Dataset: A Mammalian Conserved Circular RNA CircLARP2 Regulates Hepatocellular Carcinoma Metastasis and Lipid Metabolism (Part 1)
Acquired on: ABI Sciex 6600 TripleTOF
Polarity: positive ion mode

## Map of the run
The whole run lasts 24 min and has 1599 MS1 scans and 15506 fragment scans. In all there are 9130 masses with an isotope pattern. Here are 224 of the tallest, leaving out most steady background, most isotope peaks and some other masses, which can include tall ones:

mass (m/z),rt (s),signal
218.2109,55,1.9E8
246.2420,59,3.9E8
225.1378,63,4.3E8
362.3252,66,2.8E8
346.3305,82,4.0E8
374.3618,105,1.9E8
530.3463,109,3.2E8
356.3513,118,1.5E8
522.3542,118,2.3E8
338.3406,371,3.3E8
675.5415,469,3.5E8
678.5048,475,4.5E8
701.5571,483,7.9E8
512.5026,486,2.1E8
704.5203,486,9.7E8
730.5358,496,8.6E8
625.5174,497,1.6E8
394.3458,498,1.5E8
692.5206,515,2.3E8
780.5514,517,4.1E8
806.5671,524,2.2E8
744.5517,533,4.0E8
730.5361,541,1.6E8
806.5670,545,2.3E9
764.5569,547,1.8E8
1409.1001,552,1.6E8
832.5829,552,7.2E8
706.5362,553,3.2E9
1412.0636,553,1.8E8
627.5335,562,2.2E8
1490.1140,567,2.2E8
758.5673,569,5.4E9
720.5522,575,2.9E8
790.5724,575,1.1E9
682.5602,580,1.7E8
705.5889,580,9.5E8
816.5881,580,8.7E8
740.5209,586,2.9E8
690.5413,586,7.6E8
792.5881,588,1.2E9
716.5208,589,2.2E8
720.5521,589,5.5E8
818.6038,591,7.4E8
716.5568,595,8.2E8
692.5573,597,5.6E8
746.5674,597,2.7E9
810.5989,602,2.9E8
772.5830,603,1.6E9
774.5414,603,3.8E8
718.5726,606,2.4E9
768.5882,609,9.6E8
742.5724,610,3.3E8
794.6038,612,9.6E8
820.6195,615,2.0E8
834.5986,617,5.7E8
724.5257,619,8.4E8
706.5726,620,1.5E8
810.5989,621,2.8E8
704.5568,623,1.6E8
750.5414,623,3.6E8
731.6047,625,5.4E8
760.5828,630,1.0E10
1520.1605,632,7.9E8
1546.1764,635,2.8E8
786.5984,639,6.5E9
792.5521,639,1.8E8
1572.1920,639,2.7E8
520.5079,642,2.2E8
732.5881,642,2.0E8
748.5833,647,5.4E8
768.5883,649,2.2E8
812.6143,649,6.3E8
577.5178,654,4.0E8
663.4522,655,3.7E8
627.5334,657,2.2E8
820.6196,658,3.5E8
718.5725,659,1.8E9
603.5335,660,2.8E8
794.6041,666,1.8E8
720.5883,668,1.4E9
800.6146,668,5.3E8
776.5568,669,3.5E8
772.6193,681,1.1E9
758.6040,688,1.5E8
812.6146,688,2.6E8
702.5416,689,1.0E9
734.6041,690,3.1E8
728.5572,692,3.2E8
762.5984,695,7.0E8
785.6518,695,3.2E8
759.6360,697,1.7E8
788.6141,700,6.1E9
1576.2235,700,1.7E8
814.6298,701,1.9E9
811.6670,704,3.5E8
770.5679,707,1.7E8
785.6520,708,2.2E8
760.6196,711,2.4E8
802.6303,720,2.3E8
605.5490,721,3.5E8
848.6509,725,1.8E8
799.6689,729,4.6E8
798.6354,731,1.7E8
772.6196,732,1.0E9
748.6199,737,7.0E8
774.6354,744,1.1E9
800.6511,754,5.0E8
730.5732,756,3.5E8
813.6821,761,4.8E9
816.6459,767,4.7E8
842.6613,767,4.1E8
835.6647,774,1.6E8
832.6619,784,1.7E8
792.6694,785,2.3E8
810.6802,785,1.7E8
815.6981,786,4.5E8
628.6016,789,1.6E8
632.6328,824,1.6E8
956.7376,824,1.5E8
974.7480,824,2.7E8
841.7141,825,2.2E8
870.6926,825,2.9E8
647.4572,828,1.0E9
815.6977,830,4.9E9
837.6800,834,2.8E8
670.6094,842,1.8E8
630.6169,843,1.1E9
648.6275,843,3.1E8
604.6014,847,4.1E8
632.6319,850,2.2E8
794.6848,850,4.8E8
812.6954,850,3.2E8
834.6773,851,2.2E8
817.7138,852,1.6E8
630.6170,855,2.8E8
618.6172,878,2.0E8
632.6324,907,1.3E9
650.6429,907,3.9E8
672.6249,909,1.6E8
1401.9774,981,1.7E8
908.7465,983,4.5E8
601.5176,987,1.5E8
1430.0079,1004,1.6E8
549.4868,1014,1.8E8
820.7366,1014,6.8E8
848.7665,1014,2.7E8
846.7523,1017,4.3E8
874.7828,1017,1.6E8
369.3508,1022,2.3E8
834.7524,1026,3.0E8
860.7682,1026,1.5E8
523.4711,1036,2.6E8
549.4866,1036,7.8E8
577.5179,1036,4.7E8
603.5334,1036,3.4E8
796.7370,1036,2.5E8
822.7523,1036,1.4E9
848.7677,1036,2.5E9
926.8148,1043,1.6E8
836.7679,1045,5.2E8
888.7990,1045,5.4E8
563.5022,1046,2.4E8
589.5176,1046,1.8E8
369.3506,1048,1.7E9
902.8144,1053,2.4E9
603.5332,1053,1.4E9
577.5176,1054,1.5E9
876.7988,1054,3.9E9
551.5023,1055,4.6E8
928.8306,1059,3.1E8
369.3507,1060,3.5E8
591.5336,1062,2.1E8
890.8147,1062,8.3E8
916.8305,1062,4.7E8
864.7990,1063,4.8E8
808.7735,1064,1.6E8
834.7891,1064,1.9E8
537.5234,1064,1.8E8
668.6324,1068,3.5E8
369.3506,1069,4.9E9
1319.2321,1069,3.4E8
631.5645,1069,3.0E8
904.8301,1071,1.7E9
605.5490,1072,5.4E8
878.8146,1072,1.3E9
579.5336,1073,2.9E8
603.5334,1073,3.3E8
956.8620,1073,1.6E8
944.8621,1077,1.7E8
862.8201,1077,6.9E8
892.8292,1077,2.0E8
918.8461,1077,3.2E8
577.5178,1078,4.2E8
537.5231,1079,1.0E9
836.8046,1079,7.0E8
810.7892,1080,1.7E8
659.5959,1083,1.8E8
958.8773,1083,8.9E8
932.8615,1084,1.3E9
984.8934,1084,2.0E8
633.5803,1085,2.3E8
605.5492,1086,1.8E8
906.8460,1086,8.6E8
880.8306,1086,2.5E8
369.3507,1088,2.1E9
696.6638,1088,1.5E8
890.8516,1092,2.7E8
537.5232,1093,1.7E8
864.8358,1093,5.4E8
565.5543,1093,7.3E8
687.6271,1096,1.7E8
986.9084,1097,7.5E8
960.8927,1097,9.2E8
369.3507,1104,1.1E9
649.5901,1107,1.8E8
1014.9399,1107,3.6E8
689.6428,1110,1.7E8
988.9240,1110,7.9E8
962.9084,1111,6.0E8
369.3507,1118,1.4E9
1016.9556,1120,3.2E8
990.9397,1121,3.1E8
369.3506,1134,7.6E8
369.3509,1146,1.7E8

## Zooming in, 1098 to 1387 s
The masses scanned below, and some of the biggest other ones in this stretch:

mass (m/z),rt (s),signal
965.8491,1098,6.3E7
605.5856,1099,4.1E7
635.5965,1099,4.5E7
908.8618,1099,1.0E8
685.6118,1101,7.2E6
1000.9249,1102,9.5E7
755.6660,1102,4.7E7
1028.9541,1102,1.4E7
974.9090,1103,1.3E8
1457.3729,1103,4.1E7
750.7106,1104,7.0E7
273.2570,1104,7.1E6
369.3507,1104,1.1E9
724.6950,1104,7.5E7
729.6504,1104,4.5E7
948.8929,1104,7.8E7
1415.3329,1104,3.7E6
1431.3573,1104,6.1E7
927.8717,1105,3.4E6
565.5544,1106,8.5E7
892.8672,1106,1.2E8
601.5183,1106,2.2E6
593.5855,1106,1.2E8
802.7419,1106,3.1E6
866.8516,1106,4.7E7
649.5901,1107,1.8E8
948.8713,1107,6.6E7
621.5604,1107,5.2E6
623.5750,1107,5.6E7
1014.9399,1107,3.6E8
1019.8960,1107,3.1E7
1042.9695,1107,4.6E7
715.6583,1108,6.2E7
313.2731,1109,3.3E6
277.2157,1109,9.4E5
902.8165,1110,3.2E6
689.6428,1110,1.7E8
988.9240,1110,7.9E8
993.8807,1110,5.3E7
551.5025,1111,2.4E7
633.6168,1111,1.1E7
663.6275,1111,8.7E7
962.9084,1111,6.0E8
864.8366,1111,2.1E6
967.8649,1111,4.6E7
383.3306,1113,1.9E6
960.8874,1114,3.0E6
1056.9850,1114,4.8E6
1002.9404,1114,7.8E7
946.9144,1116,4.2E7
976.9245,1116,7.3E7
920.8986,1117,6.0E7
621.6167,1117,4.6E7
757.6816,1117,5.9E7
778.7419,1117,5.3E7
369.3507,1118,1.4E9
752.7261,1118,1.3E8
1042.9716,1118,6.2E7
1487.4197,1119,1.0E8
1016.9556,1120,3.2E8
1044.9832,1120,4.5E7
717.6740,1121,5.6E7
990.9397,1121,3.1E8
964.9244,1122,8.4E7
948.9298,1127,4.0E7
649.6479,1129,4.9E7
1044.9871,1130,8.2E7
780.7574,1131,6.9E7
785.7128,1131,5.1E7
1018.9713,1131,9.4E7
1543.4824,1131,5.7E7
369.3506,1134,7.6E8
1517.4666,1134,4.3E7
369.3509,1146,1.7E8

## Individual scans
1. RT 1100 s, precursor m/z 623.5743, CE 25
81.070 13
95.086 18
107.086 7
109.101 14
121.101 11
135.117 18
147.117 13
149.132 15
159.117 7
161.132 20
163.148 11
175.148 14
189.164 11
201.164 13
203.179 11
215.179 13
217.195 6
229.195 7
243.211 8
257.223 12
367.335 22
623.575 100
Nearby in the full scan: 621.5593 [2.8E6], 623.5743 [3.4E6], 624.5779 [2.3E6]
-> Fragments: 367.335 C27H43+, 161.132 C12H17+, 135.117 C10H15+, 95.086 C7H11+. Precursor ion composition C43H75O2+; no structure assigned.

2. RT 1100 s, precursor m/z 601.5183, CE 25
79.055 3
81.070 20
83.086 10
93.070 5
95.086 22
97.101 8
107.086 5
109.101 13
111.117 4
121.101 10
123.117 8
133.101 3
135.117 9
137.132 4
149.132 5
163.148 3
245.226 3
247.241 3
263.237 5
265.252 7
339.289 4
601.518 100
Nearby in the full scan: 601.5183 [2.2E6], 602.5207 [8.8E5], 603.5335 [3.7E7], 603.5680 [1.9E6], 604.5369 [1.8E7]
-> Fragments: 121.101 C9H13+, 109.101 C8H13+, 95.086 C7H11+, 81.070 C6H9+. Likely formula C39H70O5 ([M+H-H2O]+, ion C39H69O4+). Estimated probability 0.95. Likely class: Glycerolipids.

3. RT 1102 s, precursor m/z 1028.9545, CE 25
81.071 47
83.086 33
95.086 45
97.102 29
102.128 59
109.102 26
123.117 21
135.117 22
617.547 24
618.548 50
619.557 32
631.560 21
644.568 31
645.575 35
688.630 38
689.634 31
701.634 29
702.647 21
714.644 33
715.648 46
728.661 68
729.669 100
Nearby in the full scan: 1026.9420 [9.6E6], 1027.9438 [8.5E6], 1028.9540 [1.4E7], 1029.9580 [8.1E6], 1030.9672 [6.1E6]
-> Ion formula probably C66H126NO6+. Estimated probability 0.80.

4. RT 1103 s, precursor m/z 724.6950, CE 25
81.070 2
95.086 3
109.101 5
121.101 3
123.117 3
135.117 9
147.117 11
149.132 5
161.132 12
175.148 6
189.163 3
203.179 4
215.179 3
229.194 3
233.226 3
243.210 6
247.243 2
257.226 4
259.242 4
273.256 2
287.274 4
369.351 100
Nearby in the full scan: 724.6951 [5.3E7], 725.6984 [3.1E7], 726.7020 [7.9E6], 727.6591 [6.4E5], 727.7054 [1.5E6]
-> Assigned product ions: 369.351 C27H45+, 161.132 C12H17+. cholesteryl ester; CE 22:1; C49H86O2; [M+NH4]+.

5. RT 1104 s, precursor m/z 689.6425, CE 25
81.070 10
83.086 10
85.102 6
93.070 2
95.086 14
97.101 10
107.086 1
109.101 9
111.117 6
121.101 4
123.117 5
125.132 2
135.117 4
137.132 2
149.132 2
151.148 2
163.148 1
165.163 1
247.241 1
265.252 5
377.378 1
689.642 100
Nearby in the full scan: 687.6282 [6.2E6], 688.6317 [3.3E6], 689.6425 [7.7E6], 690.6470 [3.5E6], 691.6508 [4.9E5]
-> Assigned ions: 97.101 C7H13+, 95.086 C7H11+, 83.086 C6H11+. Ion formula probably C45H85O4+. Estimated probability 0.88.

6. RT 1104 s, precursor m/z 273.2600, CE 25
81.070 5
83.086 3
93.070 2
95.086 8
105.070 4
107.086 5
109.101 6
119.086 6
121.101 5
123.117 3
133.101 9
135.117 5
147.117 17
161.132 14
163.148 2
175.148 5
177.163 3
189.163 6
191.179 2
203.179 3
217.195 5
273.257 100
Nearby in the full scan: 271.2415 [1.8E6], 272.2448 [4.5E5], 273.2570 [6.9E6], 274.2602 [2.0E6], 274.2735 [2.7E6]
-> By mass alone: 83.086 C6H11+, 81.070 C6H9+.

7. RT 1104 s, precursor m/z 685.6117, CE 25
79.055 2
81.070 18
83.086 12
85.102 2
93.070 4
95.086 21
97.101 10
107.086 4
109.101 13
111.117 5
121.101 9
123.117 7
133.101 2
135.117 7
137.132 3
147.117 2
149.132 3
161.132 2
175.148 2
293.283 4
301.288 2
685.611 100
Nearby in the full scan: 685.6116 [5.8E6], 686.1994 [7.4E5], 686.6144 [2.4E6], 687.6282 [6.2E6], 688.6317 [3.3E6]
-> The ion is C45H81O4+. Estimated probability 0.95. Likely class: Glycerolipids. This scan alone may not settle the call.

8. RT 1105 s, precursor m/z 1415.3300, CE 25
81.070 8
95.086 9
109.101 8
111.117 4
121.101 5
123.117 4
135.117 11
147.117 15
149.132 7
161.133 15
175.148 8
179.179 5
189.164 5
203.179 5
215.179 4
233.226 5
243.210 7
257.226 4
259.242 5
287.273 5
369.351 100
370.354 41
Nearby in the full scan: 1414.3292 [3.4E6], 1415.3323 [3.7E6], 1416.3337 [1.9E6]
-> By mass alone: 161.133 C12H17+, 147.117 C11H15+, 135.117 C10H15+, 95.086 C7H11+, 81.070 C6H9+.

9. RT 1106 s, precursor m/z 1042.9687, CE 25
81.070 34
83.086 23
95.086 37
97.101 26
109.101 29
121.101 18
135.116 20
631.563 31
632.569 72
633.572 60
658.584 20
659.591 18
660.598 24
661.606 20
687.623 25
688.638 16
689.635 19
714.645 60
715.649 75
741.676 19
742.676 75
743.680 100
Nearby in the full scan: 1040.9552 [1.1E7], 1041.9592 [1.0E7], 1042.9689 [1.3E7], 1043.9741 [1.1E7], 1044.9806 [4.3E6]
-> Fragments: 109.101 C8H13+, 97.101 C7H13+, 95.086 C7H11+, 81.070 C6H9+. Ion formula probably C67H128NO6+.

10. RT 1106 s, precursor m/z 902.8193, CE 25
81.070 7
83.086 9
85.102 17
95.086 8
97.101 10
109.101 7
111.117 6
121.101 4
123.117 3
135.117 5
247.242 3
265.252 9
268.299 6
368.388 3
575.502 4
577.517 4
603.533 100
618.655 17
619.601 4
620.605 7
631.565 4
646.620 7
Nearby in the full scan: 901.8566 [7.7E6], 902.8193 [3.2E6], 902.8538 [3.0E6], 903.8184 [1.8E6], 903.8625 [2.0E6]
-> By mass alone: 109.101 C8H13+, 97.101 C7H13+, 95.086 C7H11+, 85.102 C6H13+, 83.086 C6H11+.

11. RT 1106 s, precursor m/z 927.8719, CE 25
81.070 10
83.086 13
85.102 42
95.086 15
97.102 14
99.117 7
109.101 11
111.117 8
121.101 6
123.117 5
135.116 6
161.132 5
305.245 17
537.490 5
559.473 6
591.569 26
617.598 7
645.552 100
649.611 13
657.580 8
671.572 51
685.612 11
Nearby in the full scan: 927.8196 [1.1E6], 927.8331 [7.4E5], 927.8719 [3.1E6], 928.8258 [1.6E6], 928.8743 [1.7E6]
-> By mass alone: 109.101 C8H13+, 97.102 C7H13+, 95.086 C7H11+, 85.102 C6H13+, 83.086 C6H11+.

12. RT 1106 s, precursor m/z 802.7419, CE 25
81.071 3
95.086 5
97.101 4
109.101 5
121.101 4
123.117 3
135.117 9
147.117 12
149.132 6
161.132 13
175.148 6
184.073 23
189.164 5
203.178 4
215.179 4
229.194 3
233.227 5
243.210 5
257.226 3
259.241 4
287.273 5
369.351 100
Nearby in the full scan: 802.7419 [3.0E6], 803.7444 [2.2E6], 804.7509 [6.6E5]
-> A weak lead: CE 28:4, C55H92O2, [M+NH4]+. Estimated probability 0.65.

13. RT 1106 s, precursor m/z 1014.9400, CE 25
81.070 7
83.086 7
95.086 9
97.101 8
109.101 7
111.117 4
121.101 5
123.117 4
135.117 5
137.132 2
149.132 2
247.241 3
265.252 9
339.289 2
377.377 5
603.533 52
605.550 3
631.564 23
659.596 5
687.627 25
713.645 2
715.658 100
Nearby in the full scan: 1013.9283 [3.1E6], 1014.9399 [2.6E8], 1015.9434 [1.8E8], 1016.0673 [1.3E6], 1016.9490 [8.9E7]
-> Assigned product ions: 715.658 C47H87O4+, 603.533 C39H71O4+. triacylglycerol; TG 62:3; C65H120O6; [M+NH4]+.

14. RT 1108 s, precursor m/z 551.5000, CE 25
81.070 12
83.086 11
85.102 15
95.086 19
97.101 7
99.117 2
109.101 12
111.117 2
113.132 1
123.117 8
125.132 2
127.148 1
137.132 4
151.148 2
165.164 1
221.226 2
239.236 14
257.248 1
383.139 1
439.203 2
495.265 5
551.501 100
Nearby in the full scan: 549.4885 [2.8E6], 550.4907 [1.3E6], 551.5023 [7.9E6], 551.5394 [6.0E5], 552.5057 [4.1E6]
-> Fragments: 239.236 C16H31O+, 109.101 C8H13+, 95.086 C7H11+, 85.102 C6H13+, 83.086 C6H11+, 81.070 C6H9+. The ion is C35H67O4+. Estimated probability 1.00. Likely class: Glycerolipids.

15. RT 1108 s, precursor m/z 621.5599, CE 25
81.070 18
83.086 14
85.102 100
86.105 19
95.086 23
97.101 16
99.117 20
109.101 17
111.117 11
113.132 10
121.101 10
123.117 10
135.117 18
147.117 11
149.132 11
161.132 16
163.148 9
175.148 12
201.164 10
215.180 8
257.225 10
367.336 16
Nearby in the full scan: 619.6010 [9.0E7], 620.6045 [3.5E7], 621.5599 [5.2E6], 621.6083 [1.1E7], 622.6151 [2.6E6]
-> Candidate ion formulas, none certain: C43H73O2+ 0.91. Under C43H73O2+: fragment formulas: 95.086 C7H11+, 85.102 C6H13+. The spectrum may be mixed.

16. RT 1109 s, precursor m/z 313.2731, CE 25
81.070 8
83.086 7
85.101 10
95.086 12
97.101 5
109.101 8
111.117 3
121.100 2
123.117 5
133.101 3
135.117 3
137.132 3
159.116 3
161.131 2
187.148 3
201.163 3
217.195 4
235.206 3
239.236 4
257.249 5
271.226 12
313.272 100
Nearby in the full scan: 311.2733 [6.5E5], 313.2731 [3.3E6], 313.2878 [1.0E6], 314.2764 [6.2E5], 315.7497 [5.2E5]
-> Neutral losses: C3H6 to 271.226. Peaks explained: 123.117 C9H15+, 109.101 C8H13+, 95.086 C7H11+, 85.101 C6H13+, 83.086 C6H11+, 81.070 C6H9+. The ion is C19H37O3+. May be an in-source fragment. Estimated probability 1.00.

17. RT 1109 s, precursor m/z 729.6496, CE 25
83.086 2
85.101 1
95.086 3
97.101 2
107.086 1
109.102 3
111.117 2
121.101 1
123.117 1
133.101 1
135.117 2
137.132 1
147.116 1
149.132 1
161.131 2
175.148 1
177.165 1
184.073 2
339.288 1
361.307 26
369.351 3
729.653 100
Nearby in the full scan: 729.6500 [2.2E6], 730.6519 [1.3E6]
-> Comes out with scan 4, and the two masses fit one molecule, C49H86O2, as [M+NH4]+ there and [M+Na]+ here. Assigned ions: 369.351 C27H45+, 361.307 C22H42NaO2+, 95.086 C7H11+. A weak lead: CE 22:1, C49H86O2, [M+Na]+. Estimated probability 0.66.

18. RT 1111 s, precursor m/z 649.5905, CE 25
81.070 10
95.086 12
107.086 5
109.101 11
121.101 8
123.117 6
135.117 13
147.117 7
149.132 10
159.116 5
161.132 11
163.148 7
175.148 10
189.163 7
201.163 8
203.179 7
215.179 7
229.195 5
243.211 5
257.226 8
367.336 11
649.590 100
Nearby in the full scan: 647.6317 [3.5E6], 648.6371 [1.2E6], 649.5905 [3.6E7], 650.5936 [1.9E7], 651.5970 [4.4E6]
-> Fragments: 135.117 C10H15+, 95.086 C7H11+. Ion formula probably C45H77O2+. Estimated probability 0.89.

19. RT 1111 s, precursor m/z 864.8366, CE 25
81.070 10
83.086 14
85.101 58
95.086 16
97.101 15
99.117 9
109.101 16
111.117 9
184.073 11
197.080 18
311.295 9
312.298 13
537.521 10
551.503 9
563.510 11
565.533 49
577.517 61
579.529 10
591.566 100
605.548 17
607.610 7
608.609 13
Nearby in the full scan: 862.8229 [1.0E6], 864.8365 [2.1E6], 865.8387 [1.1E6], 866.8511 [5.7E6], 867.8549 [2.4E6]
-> Ion formula probably C55H110NO5+. This scan alone may not settle the call.

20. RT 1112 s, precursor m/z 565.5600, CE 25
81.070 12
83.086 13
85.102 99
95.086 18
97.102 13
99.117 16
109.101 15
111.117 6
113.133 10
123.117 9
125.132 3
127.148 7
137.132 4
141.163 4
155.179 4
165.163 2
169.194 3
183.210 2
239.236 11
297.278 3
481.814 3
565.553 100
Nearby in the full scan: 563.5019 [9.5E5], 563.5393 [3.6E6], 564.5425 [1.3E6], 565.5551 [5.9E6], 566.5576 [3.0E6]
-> By mass alone: 109.101 C8H13+, 99.117 C7H15+, 97.102 C7H13+, 95.086 C7H11+, 85.102 C6H13+.

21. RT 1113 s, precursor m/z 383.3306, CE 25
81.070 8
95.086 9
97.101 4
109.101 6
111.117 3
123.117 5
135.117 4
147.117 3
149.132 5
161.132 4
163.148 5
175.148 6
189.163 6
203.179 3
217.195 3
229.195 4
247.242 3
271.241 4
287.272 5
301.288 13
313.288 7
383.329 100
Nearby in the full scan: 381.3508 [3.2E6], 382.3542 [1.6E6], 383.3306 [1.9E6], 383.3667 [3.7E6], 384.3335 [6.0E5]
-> The ion is C27H43O+. This scan alone may not settle the call. Estimated probability 0.96. The spectrum may be mixed.
Ranked candidates: CC(C)CCCC(C)C1CCC2C3=CC=C4CC(=O)CCC4(C)C3CCC21C as [M+H]+ (0.05); CC(C)CCCC(C)C1CCC2C3CC(O)C4=CC(=O)CCC4(C)C3CCC12C as [M+H-H2O]+ (0.03); phenyl henicos-4-enoate, CCCCCCCCCCCCCCCCC=CCCC(=O)Oc1ccccc1 as [M+H-H2O]+ (0.03); something else (0.89)

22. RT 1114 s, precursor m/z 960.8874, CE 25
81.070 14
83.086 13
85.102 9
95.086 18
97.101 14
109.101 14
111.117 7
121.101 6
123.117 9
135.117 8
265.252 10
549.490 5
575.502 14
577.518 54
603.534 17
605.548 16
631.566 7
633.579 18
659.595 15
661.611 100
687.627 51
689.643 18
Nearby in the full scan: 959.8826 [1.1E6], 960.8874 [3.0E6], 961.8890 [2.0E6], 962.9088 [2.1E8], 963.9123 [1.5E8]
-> By mass alone: 109.101 C8H13+, 97.101 C7H13+, 95.086 C7H11+, 83.086 C6H11+, 81.070 C6H9+.

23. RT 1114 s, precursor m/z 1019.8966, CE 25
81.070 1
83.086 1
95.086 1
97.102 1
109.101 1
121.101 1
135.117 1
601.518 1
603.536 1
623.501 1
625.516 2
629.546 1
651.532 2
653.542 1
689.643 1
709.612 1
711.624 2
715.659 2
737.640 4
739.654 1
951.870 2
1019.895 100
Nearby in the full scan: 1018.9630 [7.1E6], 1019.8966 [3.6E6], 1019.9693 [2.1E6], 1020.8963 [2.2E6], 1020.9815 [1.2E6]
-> Comes out with scan 13, and the two masses fit one molecule, C65H120O6, as [M+NH4]+ there and [M+Na]+ here. That would make the ion C65H120NaO6+.

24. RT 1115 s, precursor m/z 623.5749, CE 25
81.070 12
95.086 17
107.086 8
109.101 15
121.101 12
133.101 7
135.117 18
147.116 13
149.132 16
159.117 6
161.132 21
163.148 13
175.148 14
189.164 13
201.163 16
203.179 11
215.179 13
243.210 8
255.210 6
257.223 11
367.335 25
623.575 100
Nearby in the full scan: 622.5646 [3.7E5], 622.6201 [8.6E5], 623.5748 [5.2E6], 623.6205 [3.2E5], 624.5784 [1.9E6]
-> Fragment formulas: 161.132 C12H17+, 135.117 C10H15+. Ion formula probably C43H75O2+. Estimated probability 0.52.

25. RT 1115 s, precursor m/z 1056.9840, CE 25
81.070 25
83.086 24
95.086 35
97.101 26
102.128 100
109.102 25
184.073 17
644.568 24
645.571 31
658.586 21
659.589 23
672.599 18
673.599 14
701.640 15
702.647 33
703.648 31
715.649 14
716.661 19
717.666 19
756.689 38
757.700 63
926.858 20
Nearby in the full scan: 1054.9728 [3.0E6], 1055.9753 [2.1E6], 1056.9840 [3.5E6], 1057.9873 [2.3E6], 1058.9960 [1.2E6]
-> Ion formula probably C68H130NO6+. Estimated probability 0.71.

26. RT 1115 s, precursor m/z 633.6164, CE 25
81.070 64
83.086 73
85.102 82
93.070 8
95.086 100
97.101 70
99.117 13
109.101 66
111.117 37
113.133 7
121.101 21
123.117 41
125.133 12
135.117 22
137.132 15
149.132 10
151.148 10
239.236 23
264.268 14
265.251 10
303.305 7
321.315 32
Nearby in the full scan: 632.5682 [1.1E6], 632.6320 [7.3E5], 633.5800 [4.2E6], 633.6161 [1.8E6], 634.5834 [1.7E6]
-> Candidate ion formulas, none certain: C42H81O3+ 0.90. The first would be C42H80O3 as [M+H]+. Under C42H81O3+: fragments: 95.086 C7H11+, 85.102 C6H13+, 83.086 C6H11+. The spectrum may be mixed.

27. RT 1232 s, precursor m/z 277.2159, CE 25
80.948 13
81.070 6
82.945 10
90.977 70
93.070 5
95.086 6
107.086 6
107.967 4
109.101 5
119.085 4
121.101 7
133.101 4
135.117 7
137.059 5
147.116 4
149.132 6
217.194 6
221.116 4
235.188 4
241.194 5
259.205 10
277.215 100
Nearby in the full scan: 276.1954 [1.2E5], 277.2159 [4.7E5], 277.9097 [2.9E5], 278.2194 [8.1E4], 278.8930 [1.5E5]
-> The ion is C18H29O2+.

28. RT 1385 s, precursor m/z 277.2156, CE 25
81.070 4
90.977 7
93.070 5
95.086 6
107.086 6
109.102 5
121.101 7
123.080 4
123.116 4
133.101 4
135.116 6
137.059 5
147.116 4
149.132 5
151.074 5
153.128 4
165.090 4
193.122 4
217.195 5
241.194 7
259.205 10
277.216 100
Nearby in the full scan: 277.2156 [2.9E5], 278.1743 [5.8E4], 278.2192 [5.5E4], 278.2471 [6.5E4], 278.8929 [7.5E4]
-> Fragments: 259.205 C18H27O+, 121.101 C9H13+. The ion is C18H29O2+. Estimated probability 1.00.

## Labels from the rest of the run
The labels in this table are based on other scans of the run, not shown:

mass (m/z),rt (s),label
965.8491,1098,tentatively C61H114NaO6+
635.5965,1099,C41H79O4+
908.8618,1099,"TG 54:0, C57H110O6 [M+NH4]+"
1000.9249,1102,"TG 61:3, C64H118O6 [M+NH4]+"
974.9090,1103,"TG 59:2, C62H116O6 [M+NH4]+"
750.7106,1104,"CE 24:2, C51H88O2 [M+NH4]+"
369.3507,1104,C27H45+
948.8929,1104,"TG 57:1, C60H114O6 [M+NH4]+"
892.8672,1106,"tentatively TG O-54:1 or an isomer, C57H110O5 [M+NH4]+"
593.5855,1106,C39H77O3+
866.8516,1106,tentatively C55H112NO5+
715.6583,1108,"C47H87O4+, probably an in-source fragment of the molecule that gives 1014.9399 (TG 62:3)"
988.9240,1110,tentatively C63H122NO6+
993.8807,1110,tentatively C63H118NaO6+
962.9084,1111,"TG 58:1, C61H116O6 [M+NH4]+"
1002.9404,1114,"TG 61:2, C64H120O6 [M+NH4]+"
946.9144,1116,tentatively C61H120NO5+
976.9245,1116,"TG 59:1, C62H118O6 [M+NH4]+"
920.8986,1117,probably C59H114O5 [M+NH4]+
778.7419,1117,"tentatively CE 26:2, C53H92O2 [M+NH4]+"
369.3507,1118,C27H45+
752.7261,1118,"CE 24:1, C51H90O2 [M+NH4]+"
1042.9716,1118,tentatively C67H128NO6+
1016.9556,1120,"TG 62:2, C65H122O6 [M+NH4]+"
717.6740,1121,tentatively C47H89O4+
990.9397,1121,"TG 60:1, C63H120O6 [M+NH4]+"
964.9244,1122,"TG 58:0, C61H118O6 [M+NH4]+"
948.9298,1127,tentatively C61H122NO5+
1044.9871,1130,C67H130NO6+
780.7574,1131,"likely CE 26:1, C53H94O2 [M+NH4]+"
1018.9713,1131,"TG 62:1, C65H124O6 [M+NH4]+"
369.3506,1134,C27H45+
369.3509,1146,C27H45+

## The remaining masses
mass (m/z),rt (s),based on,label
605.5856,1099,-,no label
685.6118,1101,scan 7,probably C45H81O4+
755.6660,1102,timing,probably [M+Na]+ of the molecule that gives 750.7106 (CE 24:2)
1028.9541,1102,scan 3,tentatively C66H126NO6+
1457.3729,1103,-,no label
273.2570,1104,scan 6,no label
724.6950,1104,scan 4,"CE 22:1, C49H86O2 [M+NH4]+"
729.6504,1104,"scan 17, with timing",probably [M+Na]+ of the molecule that gives 724.6950 (CE 22:1)
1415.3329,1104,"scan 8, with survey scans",probably an isotope peak of 1414.3308
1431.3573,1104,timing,probably [2M+NH4]+ of the molecule that gives 724.6950 (CE 22:1)
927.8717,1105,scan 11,no label
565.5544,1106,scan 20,no label
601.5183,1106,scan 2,probably C39H70O5 [M+H-H2O]+
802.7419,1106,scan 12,"tentatively CE 28:4, C55H92O2 [M+NH4]+"
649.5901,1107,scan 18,tentatively C45H77O2+
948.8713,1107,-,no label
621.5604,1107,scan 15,no label
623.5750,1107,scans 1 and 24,C43H75O2+
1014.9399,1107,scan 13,"TG 62:3, C65H120O6 [M+NH4]+"
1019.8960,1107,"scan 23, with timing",probably [M+Na]+ of the molecule that gives 1014.9399 (TG 62:3)
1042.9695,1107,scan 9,tentatively C67H128NO6+
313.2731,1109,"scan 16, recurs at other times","C19H37O3+ (perhaps background, or a peak's tail)"
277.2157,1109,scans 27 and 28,probably C18H29O2+
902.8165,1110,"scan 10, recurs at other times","no label (perhaps background, or a peak's tail)"
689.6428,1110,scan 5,tentatively C45H85O4+
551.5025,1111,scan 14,C35H67O4+
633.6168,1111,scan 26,no label
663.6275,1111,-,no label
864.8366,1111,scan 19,tentatively C55H110NO5+
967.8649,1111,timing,probably [M+Na]+ of the molecule that gives 962.9084 (TG 58:1)
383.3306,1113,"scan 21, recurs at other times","probably C27H43O+ (the spectrum may be mixed) (perhaps background, or a peak's tail)"
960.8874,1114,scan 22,no label
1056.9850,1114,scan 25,tentatively C68H130NO6+
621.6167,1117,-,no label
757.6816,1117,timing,probably [M+Na]+ of the molecule that gives 752.7261 (CE 24:1)
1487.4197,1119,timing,probably [2M+NH4]+ of the molecule that gives 752.7261 (CE 24:1)
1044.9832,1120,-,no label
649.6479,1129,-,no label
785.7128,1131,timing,probably [M+Na]+ of the molecule that gives 780.7574 (likely CE 26:1)
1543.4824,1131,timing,probably [2M+NH4]+ of the molecule that gives 780.7574 (likely CE 26:1)
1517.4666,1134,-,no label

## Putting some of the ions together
- At 1104 s, 2 masses probably come from one molecule, CE 24:2 (C51H88O2): 750.7106 [M+NH4]+ and 755.6660 [M+Na]+.
- At 1104 s, 3 masses probably come from one molecule, CE 22:1 (C49H86O2): 724.6950 [M+NH4]+, 729.6504 [M+Na]+ and 1431.3573 [2M+NH4]+.
- At 1107 s, 3 masses probably come from one molecule, TG 62:3 (C65H120O6): 1014.9399 [M+NH4]+, 1019.8960 [M+Na]+ and 715.6583 fragment.
- At 1111 s, 2 masses probably come from one molecule, TG 58:1 (C61H116O6): 962.9084 [M+NH4]+ and 967.8649 [M+Na]+.
- At 1118 s, 3 masses probably come from one molecule, CE 24:1 (C51H90O2): 752.7261 [M+NH4]+, 757.6816 [M+Na]+ and 1487.4197 [2M+NH4]+.
- At 1131 s, 3 masses probably come from one molecule, likely CE 26:1 (C53H94O2): 780.7574 [M+NH4]+, 785.7128 [M+Na]+ and 1543.4824 [2M+NH4]+.